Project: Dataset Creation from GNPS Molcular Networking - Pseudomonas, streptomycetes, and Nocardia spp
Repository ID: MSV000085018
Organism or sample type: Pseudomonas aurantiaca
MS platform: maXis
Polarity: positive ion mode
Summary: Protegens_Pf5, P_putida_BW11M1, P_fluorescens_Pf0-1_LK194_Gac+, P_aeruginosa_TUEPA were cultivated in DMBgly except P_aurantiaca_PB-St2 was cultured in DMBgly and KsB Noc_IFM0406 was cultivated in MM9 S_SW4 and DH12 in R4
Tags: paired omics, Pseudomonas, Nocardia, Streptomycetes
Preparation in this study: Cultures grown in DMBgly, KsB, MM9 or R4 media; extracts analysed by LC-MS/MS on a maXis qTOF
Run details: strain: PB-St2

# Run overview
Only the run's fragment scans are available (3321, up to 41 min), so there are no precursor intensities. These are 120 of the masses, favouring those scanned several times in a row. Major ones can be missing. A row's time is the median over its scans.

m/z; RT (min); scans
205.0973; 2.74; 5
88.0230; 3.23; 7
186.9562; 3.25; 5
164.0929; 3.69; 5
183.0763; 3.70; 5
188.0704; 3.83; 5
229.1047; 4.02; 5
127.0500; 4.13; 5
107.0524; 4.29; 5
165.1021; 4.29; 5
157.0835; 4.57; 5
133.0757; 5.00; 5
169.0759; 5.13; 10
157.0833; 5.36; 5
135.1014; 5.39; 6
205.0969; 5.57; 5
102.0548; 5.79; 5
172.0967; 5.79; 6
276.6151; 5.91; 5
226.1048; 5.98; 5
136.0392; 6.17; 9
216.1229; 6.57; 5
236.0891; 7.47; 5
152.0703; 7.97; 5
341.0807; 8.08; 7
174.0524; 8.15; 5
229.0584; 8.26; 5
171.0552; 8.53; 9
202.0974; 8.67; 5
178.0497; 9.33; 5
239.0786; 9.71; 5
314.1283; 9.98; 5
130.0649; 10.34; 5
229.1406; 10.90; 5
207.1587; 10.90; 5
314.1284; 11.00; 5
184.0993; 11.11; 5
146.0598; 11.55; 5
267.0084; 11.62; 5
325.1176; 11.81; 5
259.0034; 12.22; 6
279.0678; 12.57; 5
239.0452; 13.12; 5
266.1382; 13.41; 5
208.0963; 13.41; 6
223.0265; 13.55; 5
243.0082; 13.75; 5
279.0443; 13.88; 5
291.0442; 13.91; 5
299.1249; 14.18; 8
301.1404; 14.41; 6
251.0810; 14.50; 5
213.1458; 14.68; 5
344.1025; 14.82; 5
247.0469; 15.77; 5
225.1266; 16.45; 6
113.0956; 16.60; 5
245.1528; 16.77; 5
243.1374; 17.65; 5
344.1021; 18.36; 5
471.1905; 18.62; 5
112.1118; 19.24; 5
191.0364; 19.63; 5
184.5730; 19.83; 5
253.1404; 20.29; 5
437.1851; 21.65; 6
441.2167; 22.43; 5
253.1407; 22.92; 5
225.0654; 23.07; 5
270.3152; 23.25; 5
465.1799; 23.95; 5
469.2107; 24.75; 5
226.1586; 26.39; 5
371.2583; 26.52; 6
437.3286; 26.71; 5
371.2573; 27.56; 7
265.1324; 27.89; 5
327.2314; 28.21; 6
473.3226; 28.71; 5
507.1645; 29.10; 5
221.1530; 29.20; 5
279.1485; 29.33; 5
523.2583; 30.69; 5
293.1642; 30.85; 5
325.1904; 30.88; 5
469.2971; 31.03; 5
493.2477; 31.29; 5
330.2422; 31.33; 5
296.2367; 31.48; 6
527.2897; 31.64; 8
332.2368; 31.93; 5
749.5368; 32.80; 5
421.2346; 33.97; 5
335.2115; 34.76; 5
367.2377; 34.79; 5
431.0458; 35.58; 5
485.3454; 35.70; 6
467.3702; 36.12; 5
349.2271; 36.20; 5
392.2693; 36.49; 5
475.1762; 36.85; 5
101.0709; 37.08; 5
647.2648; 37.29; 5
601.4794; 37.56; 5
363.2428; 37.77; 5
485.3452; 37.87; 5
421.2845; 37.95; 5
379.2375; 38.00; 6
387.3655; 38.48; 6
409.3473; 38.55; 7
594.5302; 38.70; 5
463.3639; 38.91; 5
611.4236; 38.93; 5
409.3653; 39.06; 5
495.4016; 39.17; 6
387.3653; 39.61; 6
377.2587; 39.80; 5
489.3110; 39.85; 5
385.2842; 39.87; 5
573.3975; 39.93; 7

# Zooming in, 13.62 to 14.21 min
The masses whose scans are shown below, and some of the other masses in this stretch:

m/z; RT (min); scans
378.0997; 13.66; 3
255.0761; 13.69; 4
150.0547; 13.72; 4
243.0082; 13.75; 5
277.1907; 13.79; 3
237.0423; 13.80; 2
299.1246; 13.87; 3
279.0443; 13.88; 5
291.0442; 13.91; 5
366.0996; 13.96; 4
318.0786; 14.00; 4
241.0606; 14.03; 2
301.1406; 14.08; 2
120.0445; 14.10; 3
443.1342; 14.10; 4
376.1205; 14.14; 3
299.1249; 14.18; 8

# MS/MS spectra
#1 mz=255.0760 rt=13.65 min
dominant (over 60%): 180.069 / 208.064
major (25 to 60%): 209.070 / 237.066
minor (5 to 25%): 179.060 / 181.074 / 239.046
Ion C14H11N2O3+, likely [M+H]+ of C14H10N2O3; structure open. Confidence 0.97. Likely class: Diazanaphthalenes.
Peaks:
  179.060: C12H7N2+
  180.069: C12H8N2+•
  208.064: C13H8N2O+•
  209.070: C13H9N2O+
  237.066: C14H9N2O2+
  239.046: C13H7N2O3+
Chance of each structure for C14H10N2O3 [M+H]+:
  6-methoxyphenazine-1-carboxylic acid, COc1cccc2nc3c(C(=O)O)cccc3nc12 (18%)
  none of these (82%)

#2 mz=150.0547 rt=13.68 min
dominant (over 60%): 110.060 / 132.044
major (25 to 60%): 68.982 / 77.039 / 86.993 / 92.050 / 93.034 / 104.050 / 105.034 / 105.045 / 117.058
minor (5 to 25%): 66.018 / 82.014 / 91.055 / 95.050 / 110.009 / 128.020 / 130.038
Ion C8H8NO2+, likely [M+H]+ of C8H7NO2; structure open. Confidence 0.84.
Peaks:
  77.039: C6H5+
  91.055: C7H7+
  92.050: C6H6N+
  93.034: C6H5O+
  95.050: C6H7O+
  104.050: C7H6N+
  105.034: C7H5O+
  132.044: C8H6NO+

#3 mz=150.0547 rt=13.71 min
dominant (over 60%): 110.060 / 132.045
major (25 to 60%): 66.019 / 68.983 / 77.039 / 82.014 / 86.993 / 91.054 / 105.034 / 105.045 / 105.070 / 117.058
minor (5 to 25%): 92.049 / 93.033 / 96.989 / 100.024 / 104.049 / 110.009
Ion C8H8NO2+, likely [M+H]+ of C8H7NO2; structure open. Confidence 0.83.
Peaks:
  77.039: C6H5+
  91.054: C7H7+
  92.049: C6H6N+
  93.033: C6H5O+
  104.049: C7H6N+
  105.034: C7H5O+
  132.045: C8H6NO+

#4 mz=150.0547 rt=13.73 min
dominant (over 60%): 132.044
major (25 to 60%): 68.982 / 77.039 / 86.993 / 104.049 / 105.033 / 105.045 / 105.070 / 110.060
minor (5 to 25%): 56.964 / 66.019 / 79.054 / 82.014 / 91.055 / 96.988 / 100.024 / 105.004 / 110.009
Ion C8H8NO2+, likely [M+H]+ of C8H7NO2; structure open. Some main peaks are unassigned, so the spectrum may be mixed.

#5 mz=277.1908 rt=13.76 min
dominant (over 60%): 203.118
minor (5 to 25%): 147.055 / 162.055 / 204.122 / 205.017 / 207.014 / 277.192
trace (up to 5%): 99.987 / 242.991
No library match. Candidate ion formulas, none certain: C16H25N2O2+ 0.78. If right, neutral C16H24N2O2, [M+H]+. Assuming C16H25N2O2+: fragments: 203.118 C12H15N2O+, 162.055 C9H8NO2+, 147.055 C8H7N2O+.

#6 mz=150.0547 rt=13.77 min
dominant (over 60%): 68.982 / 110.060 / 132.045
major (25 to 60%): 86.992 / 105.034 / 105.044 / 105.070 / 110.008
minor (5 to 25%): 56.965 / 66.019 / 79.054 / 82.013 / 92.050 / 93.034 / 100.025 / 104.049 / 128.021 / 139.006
Ion C8H8NO2+, likely [M+H]+ of C8H7NO2; structure open. Some main peaks are unassigned, so the spectrum may be mixed.

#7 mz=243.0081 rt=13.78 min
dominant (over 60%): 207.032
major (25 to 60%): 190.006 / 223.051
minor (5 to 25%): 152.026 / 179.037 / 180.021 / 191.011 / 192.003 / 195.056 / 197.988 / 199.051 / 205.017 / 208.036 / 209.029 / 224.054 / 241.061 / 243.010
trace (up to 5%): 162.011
Ion C10H9Cl2N2O+, likely [M+H]+ of C10H8Cl2N2O; structure open. Confidence 0.96.
Peaks:
  152.026: C8H7ClN+
  162.011: C9H5ClN+
  179.037: C9H8ClN2+
  180.021: C9H7ClNO+
  190.006: C7H8Cl2N2+•
  197.988: C9H6Cl2N+
  207.032: C10H8ClN2O+
  243.010: C10H9Cl2N2O+ (precursor)

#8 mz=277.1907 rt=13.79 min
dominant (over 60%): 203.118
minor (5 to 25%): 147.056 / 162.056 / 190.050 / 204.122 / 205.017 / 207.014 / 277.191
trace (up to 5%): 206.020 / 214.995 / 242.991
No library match. Candidate ion formulas, none certain: C16H25N2O2+ 0.66. If right, neutral C16H24N2O2, [M+H]+. Assuming C16H25N2O2+: assigned product ions: 203.118 C12H15N2O+, 162.056 C9H8NO2+, 147.056 C8H7N2O+.

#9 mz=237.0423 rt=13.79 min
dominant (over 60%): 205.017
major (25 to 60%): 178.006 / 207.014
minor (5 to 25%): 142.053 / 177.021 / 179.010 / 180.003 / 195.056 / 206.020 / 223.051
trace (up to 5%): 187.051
Ion formula C11H10ClN2O2+; adduct and structure open. Confidence 0.93.
Peaks:
  177.021: C9H6ClN2+
  178.006: C9H5ClNO+
  187.051: C10H7N2O2+
  205.017: C10H6ClN2O+

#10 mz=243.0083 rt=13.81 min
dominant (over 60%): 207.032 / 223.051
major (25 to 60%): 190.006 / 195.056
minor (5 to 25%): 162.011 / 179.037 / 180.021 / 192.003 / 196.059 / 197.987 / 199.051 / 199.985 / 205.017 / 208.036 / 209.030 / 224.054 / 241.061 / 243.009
Ion C10H9Cl2N2O+, likely [M+H]+ of C10H8Cl2N2O; structure open. Some main peaks are unassigned, so the spectrum may be mixed.

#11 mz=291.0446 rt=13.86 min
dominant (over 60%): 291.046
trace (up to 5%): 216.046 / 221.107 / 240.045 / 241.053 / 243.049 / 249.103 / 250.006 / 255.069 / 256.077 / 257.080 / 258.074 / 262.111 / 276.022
Ion C15H13Cl2N2+, likely [M+H]+ of C15H12Cl2N2; structure open. Confidence 0.81.
Peaks:
  216.046: C12H9ClN2+•
  221.107: C15H13N2+
  241.053: C14H10ClN2+
  250.006: C12H8Cl2N2+•
  255.069: C15H12ClN2+
  256.077: C15H13ClN2+•
  276.022: C14H10Cl2N2+•
  291.046: C15H13Cl2N2+ (precursor)

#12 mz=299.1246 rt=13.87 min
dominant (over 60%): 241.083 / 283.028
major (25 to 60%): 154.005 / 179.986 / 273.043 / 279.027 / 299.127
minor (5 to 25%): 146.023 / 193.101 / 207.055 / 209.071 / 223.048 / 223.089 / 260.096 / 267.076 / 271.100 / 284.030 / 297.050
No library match. No formula scored well.

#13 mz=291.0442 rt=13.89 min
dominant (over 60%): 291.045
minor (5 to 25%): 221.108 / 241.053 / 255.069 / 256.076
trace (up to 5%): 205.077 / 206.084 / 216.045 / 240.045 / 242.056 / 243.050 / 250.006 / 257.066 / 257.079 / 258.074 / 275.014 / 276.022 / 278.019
Ion C15H13Cl2N2+, likely [M+H]+ of C15H12Cl2N2; structure open. Confidence 0.83.
Peaks:
  216.045: C12H9ClN2+•
  221.108: C15H13N2+
  241.053: C14H10ClN2+
  250.006: C12H8Cl2N2+•
  255.069: C15H12ClN2+
  256.076: C15H13ClN2+•
  275.014: C14H9Cl2N2+
  276.022: C14H10Cl2N2+•
  291.045: C15H13Cl2N2+ (precursor)

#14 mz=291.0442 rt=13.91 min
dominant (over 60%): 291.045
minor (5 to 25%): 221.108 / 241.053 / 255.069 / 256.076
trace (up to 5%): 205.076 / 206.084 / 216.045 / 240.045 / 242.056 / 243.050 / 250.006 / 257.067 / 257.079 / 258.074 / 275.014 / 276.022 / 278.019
Ion C15H13Cl2N2+, likely [M+H]+ of C15H12Cl2N2; structure open. Confidence 0.83.
Peaks:
  216.045: C12H9ClN2+•
  221.108: C15H13N2+
  241.053: C14H10ClN2+
  250.006: C12H8Cl2N2+•
  255.069: C15H12ClN2+
  256.076: C15H13ClN2+•
  275.014: C14H9Cl2N2+
  276.022: C14H10Cl2N2+•
  291.045: C15H13Cl2N2+ (precursor)

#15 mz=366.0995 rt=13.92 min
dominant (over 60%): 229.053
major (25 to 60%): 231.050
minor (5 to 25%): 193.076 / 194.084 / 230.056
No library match. No formula scored well.

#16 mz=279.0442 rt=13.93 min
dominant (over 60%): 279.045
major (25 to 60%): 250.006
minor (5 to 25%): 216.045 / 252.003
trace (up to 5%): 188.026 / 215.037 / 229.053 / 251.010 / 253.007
Ion C14H13Cl2N2+, likely [M+H]+ of C14H12Cl2N2; structure open. Confidence 0.96.
Peaks:
  188.026: C11H7ClN+
  215.037: C12H8ClN2+
  216.045: C12H9ClN2+•
  229.053: C13H10ClN2+
  250.006: C12H8Cl2N2+•
  279.045: C14H13Cl2N2+ (precursor)

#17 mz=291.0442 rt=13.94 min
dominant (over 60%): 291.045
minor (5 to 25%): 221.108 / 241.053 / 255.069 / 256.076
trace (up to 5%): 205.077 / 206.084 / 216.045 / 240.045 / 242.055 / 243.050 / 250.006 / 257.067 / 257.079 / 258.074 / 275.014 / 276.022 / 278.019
Ion C15H13Cl2N2+, likely [M+H]+ of C15H12Cl2N2; structure open. Confidence 0.83.
Peaks:
  216.045: C12H9ClN2+•
  221.108: C15H13N2+
  241.053: C14H10ClN2+
  250.006: C12H8Cl2N2+•
  255.069: C15H12ClN2+
  256.076: C15H13ClN2+•
  275.014: C14H9Cl2N2+
  276.022: C14H10Cl2N2+•
  291.045: C15H13Cl2N2+ (precursor)

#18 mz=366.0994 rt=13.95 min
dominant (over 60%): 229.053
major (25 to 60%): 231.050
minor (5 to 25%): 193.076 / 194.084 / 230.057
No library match. No formula scored well.

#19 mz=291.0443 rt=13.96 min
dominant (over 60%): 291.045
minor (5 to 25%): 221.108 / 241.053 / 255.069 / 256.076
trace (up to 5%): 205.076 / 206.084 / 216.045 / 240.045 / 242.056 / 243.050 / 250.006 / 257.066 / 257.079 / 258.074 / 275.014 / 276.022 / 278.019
Ion C15H13Cl2N2+, likely [M+H]+ of C15H12Cl2N2; structure open. Confidence 0.83.
Peaks:
  216.045: C12H9ClN2+•
  221.108: C15H13N2+
  241.053: C14H10ClN2+
  250.006: C12H8Cl2N2+•
  255.069: C15H12ClN2+
  256.076: C15H13ClN2+•
  275.014: C14H9Cl2N2+
  276.022: C14H10Cl2N2+•
  291.045: C15H13Cl2N2+ (precursor)

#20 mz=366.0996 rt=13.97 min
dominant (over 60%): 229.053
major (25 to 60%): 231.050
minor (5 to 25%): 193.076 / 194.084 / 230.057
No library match. No formula scored well.

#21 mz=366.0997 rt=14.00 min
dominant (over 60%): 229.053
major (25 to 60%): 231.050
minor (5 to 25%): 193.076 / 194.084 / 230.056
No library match. No formula scored well.

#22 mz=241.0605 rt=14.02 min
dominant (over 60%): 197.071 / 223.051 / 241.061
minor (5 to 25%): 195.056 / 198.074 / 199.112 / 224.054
Ion C13H9N2O3+, likely [M+H]+ of C13H8N2O3; structure open. Confidence 0.94.
Peaks:
  195.056: C12H7N2O+
  197.071: C12H9N2O+
  223.051: C13H7N2O2+
  241.061: C13H9N2O3+ (precursor)
Chance of each structure for C13H8N2O3 [M+H]+:
  2-oxo-1H-phenazine-1-carboxylic acid, O=C(O)C1C(=O)C=Cc2nc3ccccc3nc21 (19%)
  6-Hydroxy-1-phenazinecarboxylic acid, O=C(O)c1cccc2nc3c(=O)cccc-3[nH]c12 (6%)
  none of these (75%)

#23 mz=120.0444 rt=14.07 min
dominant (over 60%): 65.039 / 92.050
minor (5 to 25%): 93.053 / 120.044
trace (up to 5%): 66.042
[M+H-H2O]+ of C7H7NO2; probably 2-Aminobenzoic acid, Nc1ccccc1C(=O)O or a near isomer. Confidence 0.75.
Peaks:
  65.039: C5H5+
  92.050: C6H6N+
  120.044: C7H6NO+ (precursor)
Chance of each structure for C7H7NO2 [M+H-H2O]+:
  2-Aminobenzoic acid, Nc1ccccc1C(=O)O (47%)
  none of these (53%)

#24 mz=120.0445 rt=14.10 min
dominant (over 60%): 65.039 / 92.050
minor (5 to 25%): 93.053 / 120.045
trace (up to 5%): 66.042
[M+H-H2O]+ of C7H7NO2; probably 2-Aminobenzoic acid, Nc1ccccc1C(=O)O or a near isomer. Confidence 0.75.
Peaks:
  65.039: C5H5+
  92.050: C6H6N+
  120.045: C7H6NO+ (precursor)
Chance of each structure for C7H7NO2 [M+H-H2O]+:
  2-Aminobenzoic acid, Nc1ccccc1C(=O)O (47%)
  none of these (53%)

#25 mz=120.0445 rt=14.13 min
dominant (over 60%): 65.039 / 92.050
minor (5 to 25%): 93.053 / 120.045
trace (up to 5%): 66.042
[M+H-H2O]+ of C7H7NO2; probably 2-Aminobenzoic acid, Nc1ccccc1C(=O)O or a near isomer. Confidence 0.75.
Peaks:
  65.039: C5H5+
  92.050: C6H6N+
  120.045: C7H6NO+ (precursor)
Chance of each structure for C7H7NO2 [M+H-H2O]+:
  2-Aminobenzoic acid, Nc1ccccc1C(=O)O (47%)
  none of these (53%)

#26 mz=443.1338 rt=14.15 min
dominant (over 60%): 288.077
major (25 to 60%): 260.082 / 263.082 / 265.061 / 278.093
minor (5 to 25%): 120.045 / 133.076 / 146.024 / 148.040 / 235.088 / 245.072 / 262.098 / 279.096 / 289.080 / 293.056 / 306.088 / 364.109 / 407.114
Ion C24H19N4O5+, likely [M+H]+ of C24H18N4O5; structure open. Confidence 0.98.
Peaks:
  120.045: C7H6NO+
  133.076: C8H9N2+
  148.040: C8H6NO2+
  235.088: C15H11N2O+
  245.072: C16H9N2O+
  260.082: C16H10N3O+
  262.098: C16H12N3O+
  263.082: C16H11N2O2+
  265.061: C15H9N2O3+
  278.093: C16H12N3O2+
  288.077: C17H10N3O2+
  293.056: C16H9N2O4+
  306.088: C17H12N3O3+
  364.109: C23H14N3O2+
  407.114: C24H15N4O3+

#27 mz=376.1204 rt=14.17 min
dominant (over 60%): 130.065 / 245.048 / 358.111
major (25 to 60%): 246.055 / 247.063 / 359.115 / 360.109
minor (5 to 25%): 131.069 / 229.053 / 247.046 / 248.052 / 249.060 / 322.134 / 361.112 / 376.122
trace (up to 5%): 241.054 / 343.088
Ion C22H19ClN3O+, likely [M+H]+ of C22H18ClN3O; structure open. Confidence 0.99.
Peaks:
  130.065: C9H8N+
  229.053: C13H10ClN2+
  241.054: C14H10ClN2+
  245.048: C13H10ClN2O+
  246.055: C13H11ClN2O+•
  247.063: C13H12ClN2O+
  322.134: C22H16N3+
  358.111: C22H17ClN3+
  376.122: C22H19ClN3O+ (precursor)

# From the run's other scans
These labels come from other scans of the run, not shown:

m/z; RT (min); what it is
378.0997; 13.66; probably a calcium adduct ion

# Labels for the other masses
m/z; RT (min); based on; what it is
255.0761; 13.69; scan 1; probably C14H10N2O3 [M+H]+
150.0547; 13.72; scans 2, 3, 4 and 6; probably C8H7NO2 [M+H]+
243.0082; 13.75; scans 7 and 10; probably C10H8Cl2N2O [M+H]+
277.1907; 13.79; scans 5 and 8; unknown
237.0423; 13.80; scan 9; C11H10ClN2O2+
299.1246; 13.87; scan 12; unknown
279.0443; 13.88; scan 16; probably C14H12Cl2N2 [M+H]+
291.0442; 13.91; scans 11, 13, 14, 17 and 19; probably C15H12Cl2N2 [M+H]+
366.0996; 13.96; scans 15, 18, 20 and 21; unknown
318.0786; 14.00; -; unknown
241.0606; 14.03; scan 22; probably C13H8N2O3 [M+H]+
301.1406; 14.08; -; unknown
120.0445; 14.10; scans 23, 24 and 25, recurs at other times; likely 2-Aminobenzoic acid or an isomer, C7H7NO2 [M+H-H2O]+ (perhaps background, or a peak's tail)
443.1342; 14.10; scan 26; probably C24H18N4O5 [M+H]+
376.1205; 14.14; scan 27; probably C22H18ClN3O [M+H]+
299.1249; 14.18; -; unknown